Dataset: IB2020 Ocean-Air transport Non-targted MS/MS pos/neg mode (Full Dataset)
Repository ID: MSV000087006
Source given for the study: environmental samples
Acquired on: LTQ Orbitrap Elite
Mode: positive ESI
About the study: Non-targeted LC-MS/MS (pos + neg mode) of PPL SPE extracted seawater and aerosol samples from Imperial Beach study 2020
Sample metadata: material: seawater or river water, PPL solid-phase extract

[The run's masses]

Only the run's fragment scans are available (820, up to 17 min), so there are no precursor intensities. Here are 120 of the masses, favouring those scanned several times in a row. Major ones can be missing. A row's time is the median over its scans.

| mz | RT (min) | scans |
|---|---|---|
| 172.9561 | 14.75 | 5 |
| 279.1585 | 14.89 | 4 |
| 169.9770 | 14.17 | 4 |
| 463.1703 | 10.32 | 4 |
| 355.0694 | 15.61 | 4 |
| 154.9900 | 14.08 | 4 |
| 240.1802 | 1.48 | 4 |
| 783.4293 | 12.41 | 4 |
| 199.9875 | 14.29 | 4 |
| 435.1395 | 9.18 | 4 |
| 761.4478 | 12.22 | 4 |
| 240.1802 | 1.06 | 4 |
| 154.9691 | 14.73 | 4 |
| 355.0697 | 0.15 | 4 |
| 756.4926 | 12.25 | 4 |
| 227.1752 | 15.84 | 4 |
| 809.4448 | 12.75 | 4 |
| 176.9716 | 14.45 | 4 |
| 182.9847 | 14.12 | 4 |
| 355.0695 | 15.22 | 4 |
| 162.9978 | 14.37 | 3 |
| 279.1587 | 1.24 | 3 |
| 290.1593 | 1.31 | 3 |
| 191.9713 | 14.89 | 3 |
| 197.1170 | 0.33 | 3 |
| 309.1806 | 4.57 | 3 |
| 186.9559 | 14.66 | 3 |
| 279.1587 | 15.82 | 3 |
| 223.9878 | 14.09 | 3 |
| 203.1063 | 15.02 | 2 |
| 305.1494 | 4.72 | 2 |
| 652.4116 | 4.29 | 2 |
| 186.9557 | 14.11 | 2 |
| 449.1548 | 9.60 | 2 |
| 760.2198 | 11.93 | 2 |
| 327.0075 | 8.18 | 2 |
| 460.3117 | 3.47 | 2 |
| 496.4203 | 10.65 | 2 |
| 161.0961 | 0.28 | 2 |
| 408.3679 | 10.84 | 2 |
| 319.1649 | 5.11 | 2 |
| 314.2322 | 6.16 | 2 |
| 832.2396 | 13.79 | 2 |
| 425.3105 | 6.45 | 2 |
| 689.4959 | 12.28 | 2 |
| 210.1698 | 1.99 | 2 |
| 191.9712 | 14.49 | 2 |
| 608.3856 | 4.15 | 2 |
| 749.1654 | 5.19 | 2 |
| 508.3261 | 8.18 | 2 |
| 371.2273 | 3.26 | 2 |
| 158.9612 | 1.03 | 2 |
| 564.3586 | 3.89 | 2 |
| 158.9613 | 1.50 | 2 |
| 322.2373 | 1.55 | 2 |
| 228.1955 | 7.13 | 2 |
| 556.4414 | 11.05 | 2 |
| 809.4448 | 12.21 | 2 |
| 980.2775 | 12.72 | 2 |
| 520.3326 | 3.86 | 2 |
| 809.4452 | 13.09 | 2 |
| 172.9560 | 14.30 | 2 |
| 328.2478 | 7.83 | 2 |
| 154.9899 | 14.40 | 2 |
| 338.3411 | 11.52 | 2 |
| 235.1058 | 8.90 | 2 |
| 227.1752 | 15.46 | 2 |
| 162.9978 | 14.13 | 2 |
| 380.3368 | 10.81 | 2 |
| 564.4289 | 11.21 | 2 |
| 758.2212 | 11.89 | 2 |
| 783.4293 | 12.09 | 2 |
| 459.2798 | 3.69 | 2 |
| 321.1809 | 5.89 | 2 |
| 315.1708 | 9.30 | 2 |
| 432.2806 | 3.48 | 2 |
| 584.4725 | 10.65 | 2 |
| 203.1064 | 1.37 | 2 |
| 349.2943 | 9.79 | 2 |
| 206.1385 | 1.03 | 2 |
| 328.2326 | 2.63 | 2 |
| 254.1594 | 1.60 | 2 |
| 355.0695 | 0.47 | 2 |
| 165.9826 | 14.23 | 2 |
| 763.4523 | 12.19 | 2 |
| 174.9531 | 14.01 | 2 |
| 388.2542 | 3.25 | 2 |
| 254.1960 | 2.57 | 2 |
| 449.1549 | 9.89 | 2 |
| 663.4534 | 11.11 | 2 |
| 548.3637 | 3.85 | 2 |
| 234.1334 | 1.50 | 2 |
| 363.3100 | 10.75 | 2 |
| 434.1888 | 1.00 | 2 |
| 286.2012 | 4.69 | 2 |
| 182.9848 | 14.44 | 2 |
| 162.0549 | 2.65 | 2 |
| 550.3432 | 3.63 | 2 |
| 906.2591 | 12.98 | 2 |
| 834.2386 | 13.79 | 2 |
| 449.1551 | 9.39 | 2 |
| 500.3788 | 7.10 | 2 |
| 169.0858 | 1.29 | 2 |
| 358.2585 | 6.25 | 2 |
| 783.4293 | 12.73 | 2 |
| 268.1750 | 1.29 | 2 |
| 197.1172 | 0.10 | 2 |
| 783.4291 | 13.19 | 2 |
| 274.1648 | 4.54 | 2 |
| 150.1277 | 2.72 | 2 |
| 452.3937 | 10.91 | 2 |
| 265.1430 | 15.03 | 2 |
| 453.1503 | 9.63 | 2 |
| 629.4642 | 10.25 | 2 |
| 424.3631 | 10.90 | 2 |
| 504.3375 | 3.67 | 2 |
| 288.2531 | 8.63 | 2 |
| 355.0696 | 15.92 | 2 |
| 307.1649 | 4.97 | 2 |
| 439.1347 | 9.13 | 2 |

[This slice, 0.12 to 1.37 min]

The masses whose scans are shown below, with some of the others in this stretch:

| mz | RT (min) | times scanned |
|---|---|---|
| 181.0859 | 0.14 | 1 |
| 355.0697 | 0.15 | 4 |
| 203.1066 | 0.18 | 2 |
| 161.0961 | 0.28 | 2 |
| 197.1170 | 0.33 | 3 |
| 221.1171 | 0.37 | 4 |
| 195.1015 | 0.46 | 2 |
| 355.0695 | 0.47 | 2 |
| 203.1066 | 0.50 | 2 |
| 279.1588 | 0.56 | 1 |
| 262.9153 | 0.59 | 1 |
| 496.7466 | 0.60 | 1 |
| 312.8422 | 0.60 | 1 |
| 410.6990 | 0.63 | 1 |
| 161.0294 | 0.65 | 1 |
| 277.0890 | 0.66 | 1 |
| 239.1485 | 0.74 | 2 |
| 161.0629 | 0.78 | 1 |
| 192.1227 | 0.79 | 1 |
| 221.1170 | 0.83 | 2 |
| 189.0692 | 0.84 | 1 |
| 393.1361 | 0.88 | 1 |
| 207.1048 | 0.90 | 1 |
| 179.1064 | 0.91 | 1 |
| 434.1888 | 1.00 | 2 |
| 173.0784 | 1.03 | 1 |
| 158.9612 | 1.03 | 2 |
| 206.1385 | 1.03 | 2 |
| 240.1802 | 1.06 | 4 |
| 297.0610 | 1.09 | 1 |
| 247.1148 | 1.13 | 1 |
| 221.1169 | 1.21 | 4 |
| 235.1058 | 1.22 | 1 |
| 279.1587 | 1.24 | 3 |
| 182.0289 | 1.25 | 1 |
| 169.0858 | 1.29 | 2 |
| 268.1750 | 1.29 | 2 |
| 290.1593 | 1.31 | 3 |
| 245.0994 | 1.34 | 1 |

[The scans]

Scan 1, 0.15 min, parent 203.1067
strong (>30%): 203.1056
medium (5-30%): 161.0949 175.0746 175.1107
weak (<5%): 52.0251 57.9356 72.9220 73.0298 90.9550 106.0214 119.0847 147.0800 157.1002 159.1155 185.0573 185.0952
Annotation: The ion is C13H15O2+.
Assigned peaks:
- 119.0847 C9H11+
- 147.0800 C10H11O+
- 157.1002 C12H13+
- 159.1155 C12H15+
- 161.0949 C11H13O+
- 175.0746 C11H11O2+
- 175.1107 C12H15O+
- 185.0952 C13H13O+
- 203.1056 precursor

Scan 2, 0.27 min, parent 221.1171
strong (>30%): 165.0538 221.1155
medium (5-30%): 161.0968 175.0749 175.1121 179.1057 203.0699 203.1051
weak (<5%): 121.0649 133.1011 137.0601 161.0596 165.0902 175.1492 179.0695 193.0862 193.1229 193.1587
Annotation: Ion C13H17O3+, likely [M+H]+ of C13H16O3; structure open.
Assigned peaks:
- 121.0649 C8H9O+
- 133.1011 C10H13+
- 161.0596 C10H9O2+
- 165.0538 C9H9O3+
- 165.0902 C10H13O2+
- 175.0749 C11H11O2+
- 179.0695 C10H11O3+
- 179.1057 C11H15O2+
- 203.1051 C13H15O2+
- 221.1155 precursor

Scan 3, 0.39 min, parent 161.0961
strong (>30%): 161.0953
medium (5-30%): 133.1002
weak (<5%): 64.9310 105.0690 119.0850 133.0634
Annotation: The ion is C11H13O+. Possibly formed in the source.
Assigned peaks:
- 105.0690 C8H9+
- 119.0850 C9H11+
- 133.0634 C9H9O+
- 133.1002 C10H13+
- 161.0953 precursor

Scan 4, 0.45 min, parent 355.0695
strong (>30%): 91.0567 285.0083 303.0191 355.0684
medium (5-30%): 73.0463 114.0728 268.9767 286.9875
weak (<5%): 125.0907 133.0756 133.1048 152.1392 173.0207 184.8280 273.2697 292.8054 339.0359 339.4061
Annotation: Reads as siloxane background ion. A better scan would help confirm this.

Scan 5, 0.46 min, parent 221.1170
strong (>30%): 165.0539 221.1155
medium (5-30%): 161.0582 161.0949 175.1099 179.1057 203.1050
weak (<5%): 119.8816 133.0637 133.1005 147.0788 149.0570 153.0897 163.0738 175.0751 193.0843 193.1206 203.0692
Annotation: The ion is C13H17O3+.
Assigned peaks:
- 133.0637 C9H9O+
- 133.1005 C10H13+
- 147.0788 C10H11O+
- 153.0897 C9H13O2+
- 161.0582 C10H9O2+
- 161.0949 C11H13O+
- 163.0738 C10H11O2+
- 165.0539 C9H9O3+
- 175.0751 C11H11O2+
- 175.1099 C12H15O+
- 179.1057 C11H15O2+
- 193.0843 C11H13O3+
- 193.1206 C12H17O2+
- 203.1050 C13H15O2+
- 221.1155 precursor

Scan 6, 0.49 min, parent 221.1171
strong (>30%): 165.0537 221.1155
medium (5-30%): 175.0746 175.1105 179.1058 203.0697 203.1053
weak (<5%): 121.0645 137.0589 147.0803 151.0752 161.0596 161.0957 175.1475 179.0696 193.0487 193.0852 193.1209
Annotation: The ion is C13H17O3+.
Assigned peaks:
- 121.0645 C8H9O+
- 137.0589 C8H9O2+
- 147.0803 C10H11O+
- 151.0752 C9H11O2+
- 161.0596 C10H9O2+
- 161.0957 C11H13O+
- 165.0537 C9H9O3+
- 175.0746 C11H11O2+
- 175.1105 C12H15O+
- 179.0696 C10H11O3+
- 179.1058 C11H15O2+
- 193.0852 C11H13O3+
- 193.1209 C12H17O2+
- 203.1053 C13H15O2+
- 221.1155 precursor

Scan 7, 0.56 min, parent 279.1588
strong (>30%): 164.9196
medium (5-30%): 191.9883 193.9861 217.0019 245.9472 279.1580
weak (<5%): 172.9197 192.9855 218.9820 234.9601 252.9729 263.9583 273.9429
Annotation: The ion is C16H23O4+. A better scan would help confirm this. Much of the strong signal is not assigned to this ion.

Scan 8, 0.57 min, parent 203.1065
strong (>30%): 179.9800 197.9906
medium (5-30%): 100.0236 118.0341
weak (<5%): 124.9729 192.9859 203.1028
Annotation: The ion is C13H15O2+. A better scan would help confirm this. Much of the strong signal is not assigned to this ion.

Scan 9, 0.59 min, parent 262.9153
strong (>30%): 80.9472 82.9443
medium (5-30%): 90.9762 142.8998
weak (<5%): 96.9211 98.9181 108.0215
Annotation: Reads as inorganic or metal-containing ion.

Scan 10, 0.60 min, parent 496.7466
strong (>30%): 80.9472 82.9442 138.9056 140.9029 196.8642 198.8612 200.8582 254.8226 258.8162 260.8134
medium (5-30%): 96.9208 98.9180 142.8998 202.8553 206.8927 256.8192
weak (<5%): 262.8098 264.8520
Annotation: Reads as inorganic or metal-containing ion.

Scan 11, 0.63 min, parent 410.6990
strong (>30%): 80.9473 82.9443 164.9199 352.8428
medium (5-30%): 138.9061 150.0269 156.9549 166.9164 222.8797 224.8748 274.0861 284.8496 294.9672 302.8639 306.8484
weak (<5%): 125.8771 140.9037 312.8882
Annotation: Reads as inorganic or metal-containing ion.

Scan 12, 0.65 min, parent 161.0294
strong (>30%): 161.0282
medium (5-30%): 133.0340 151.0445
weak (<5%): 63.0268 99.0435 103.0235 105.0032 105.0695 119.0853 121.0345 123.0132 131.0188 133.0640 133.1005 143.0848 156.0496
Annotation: Probably not a sample metabolite as such: magnesium adduct ion, MgC4H9O5+. A better scan would help confirm this.

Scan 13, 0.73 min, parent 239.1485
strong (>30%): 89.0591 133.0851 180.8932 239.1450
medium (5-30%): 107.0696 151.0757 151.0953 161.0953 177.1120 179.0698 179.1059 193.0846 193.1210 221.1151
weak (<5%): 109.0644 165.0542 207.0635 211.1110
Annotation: Tentatively pentaethylene glycol, OCCOCCOCCOCCOCCO or a related isomer (C10H22O6, [M+H]+). A better scan would help confirm this.
Chance of each structure for C10H22O6 [M+H]+:
- 0.39 pentaethylene glycol, OCCOCCOCCOCCOCCO
- 0.61 other
Assigned peaks:
- 89.0591 C4H9O2+
- 107.0696 C4H11O3+
- 133.0851 C6H13O3+
- 151.0953 C6H15O4+
- 177.1120 C8H17O4+
- 239.1450 precursor

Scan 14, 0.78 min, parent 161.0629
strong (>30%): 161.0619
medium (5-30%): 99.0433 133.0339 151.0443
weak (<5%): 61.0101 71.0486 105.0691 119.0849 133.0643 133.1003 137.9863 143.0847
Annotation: Best ion formula, uncertain: C7H13O2S+. A better scan would help confirm this.
Chance of each structure for C7H13O2S [M]+:
- 0.07 [(E)-4-methoxy-4-oxobut-2-enyl]-dimethylsulfanium, COC(=O)C=CC[S+](C)C
- 0.04 C=C(C[S+](C)C)C(=O)OC (in silico)
- 0.03 CC(=O)C(=O)CC[S+](C)C (in silico)
- 0.86 other
Assigned peaks:
- 61.0101 C2H5S+
- 71.0486 C4H7O+
- 99.0433 C5H7O2+
- 161.0619 precursor

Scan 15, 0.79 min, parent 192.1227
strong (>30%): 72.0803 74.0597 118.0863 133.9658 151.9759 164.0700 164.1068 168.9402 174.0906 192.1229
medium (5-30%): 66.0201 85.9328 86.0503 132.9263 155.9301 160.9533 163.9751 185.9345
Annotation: The ion is C8H18NO4+. A better scan would help confirm this.

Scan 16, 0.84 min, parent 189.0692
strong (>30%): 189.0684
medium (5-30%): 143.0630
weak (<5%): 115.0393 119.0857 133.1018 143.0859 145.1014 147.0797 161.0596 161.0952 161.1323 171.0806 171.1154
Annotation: Mass differences fit CH2O2 to 143.0630. No formula scored well. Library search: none.

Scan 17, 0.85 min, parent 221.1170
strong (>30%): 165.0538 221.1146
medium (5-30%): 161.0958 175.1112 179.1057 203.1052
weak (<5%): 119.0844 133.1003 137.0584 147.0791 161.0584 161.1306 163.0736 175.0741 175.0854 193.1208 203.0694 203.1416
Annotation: The ion is C13H17O3+.
Assigned peaks:
- 119.0844 C9H11+
- 133.1003 C10H13+
- 137.0584 C8H9O2+
- 147.0791 C10H11O+
- 161.0584 C10H9O2+
- 161.0958 C11H13O+
- 163.0736 C10H11O2+
- 165.0538 C9H9O3+
- 175.0741 C11H11O2+
- 175.1112 C12H15O+
- 179.1057 C11H15O2+
- 193.1208 C12H17O2+
- 203.1052 C13H15O2+
- 221.1146 precursor

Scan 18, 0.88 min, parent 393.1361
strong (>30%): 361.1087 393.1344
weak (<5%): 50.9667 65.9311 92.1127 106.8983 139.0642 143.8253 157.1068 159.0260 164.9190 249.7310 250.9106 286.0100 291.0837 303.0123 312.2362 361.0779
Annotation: Ion C14H26NaO11+, likely [M+Na]+ of C14H26O11; structure open. A better scan would help confirm this.
Chance of each structure for C14H26O11 [M+Na]+:
- 0.27 Cellulose, microcrystalline, COC1OC(CO)C(OC2OC(CO)C(OC)C(O)C2O)C(O)C1O
- 0.04 4-Gal-A-gal-dma, COC(OC)C(O)C1OCC(O)C1OC1OC(CO)C(O)C(O)C1O
- 0.04 COC1OC(CO)C(OC2OC(CCO)C(O)C(O)C2O)C(O)C1O
- 0.65 other
Assigned peaks:
- 159.0260 C4H8NaO5+
- 361.1087 C13H22NaO10+
- 393.1344 precursor

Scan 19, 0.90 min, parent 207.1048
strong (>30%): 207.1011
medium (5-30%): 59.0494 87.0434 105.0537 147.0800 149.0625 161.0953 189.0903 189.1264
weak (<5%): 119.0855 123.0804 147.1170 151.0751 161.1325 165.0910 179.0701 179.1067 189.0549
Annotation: Fragments with one fitting formula: 105.0537 C4H9O3+, 87.0434 C4H7O2+, 59.0494 C3H7O+. No formula scored well. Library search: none.

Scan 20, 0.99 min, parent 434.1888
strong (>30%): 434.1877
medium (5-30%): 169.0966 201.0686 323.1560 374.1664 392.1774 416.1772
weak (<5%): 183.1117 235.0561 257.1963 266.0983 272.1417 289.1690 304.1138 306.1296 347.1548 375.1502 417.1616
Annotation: Ion C17H32N5O4S2+, likely [M+H]+ of C17H31N5O4S2; structure open.
Assigned peaks:
- 169.0966 C8H13N2O2+
- 183.1117 C9H15N2O2+
- 257.1963 C12H25N4O2+
- 266.0983 C9H20N3O2S2+
- 272.1417 C12H22N3O2S+
- 304.1138 C12H22N3O2S2+
- 306.1296 C12H24N3O2S2+
- 323.1560 C12H27N4O2S2+
- 347.1548 C14H27N4O2S2+
- 374.1664 C15H28N5O2S2+
- 375.1502 C15H27N4O3S2+
- 392.1774 C15H30N5O3S2+
- 416.1772 C17H30N5O3S2+
- 417.1616 C17H29N4O4S2+
- 434.1877 precursor

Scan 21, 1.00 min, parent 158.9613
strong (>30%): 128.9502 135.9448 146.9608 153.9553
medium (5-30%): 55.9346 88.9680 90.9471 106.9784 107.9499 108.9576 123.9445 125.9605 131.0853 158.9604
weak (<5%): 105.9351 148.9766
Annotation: Reads as salt cluster ion.

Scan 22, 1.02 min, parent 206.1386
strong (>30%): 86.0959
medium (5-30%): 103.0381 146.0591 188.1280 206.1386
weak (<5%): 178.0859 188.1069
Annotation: Best ion formula, uncertain: C9H20NO4+. A better scan would help confirm this.
Assigned peaks:
- 86.0959 C5H12N+
- 103.0381 C4H7O3+
- 188.1280 C9H18NO3+
- 206.1386 precursor

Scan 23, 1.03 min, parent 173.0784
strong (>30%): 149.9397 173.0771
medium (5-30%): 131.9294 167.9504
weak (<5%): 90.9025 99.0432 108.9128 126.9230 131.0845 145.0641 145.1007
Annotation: Best ion formula, uncertain: C6H14NaO4+.

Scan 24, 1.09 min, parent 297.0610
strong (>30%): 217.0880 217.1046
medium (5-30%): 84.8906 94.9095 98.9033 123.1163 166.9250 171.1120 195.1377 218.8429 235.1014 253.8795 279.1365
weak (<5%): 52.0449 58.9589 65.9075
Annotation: No formula scored well. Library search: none.

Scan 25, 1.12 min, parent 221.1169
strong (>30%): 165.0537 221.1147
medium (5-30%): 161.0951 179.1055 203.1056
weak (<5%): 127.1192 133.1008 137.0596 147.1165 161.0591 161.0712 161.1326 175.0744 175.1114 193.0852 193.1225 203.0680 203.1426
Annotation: The ion is C13H17O3+.
Assigned peaks:
- 133.1008 C10H13+
- 137.0596 C8H9O2+
- 147.1165 C11H15+
- 161.0591 C10H9O2+
- 161.0951 C11H13O+
- 165.0537 C9H9O3+
- 175.0744 C11H11O2+
- 175.1114 C12H15O+
- 179.1055 C11H15O2+
- 193.0852 C11H13O3+
- 203.1056 C13H15O2+
- 221.1147 precursor

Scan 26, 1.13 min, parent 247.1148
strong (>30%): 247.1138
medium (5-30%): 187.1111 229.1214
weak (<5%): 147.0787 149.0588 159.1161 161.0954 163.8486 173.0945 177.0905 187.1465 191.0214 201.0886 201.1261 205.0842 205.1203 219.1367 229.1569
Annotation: The ion is C9H20NaO6+. This ion alone may not settle the call.

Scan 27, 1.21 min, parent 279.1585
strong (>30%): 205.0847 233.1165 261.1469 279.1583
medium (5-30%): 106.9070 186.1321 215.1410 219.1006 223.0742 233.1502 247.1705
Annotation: The ion is C16H23O4+.
Assigned peaks:
- 205.0847 C12H13O3+
- 215.1410 C15H19O+
- 219.1006 C13H15O3+
- 233.1165 C14H17O3+
- 261.1469 C16H21O3+
- 279.1583 precursor

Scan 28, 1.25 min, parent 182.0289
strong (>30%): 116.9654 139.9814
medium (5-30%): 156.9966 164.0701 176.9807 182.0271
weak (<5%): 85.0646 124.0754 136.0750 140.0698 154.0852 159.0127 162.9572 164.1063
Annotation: Reads as inorganic or metal-containing ion.

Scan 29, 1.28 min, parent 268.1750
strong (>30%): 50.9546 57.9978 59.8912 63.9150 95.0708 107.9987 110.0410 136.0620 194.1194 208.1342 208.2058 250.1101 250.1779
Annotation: Best ion formula, uncertain: C11H26NO6+. This spectrum alone may not be enough to confirm it.

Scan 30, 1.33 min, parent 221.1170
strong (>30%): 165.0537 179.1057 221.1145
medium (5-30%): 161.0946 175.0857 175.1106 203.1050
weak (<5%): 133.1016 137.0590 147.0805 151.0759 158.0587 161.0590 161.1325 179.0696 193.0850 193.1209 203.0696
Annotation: Mass differences fit H2O to 203.1050, C2H2O to 179.1057, C4H8 to 165.0537, C2H4O2 to 161.0946. No formula scored well. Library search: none.

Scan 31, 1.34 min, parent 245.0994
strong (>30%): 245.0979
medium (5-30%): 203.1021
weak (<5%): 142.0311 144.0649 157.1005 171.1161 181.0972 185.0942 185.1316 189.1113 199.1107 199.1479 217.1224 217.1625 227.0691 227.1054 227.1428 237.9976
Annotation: Best ion formula, uncertain: C9H18NaO6+. This spectrum alone may not be enough to confirm it.

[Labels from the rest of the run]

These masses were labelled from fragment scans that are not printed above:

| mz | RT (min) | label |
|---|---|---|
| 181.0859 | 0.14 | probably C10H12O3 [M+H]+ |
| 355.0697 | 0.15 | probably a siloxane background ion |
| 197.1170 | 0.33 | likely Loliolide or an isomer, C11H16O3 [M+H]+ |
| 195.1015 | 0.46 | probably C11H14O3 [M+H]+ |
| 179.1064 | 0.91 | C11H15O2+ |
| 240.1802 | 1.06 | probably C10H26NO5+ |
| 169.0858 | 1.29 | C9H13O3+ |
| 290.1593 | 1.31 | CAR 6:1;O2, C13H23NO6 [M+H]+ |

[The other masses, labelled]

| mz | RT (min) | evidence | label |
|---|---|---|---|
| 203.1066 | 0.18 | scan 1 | C13H15O2+ |
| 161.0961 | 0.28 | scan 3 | C11H13O+ |
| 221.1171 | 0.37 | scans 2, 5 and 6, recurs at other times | probably C13H16O3 [M+H]+ (perhaps background, or a peak's tail) |
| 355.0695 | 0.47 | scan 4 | probably a siloxane background ion |
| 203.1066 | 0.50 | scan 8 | probably C13H15O2+ (the spectrum may be mixed) |
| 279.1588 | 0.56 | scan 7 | probably C16H23O4+ (the spectrum may be mixed) |
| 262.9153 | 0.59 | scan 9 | probably an inorganic or metal-containing ion |
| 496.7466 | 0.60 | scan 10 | probably an inorganic or metal-containing ion |
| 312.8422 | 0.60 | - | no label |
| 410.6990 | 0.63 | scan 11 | probably an inorganic or metal-containing ion |
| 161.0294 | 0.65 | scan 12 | probably a magnesium adduct ion |
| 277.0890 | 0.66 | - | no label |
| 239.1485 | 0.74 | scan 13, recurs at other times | tentatively pentaethylene glycol or an isomer, C10H22O6 [M+H]+, usually a lab contaminant (perhaps background, or a peak's tail) |
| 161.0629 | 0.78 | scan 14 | tentatively C7H13O2S+ |
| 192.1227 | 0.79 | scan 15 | probably C8H18NO4+ |
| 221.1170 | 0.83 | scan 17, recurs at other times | C13H17O3+ (perhaps background, or a peak's tail) |
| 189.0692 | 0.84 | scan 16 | no label |
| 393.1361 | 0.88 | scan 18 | probably C14H26O11 [M+Na]+ |
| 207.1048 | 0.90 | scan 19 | no label |
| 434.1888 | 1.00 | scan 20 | probably C17H31N5O4S2 [M+H]+ |
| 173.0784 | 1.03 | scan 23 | tentatively C6H14NaO4+ |
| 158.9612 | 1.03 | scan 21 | probably a salt cluster ion |
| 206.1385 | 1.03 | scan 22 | tentatively C9H20NO4+ |
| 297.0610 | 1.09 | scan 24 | no label |
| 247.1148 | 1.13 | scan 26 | probably C9H20NaO6+ |
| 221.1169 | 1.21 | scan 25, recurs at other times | C13H17O3+ (perhaps background, or a peak's tail) |
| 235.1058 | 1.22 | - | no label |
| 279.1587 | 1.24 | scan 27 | C16H23O4+ |
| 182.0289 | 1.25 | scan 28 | probably an inorganic or metal-containing ion |
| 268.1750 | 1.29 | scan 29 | tentatively C11H26NO6+ |
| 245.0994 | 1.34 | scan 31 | tentatively C9H18NaO6+ |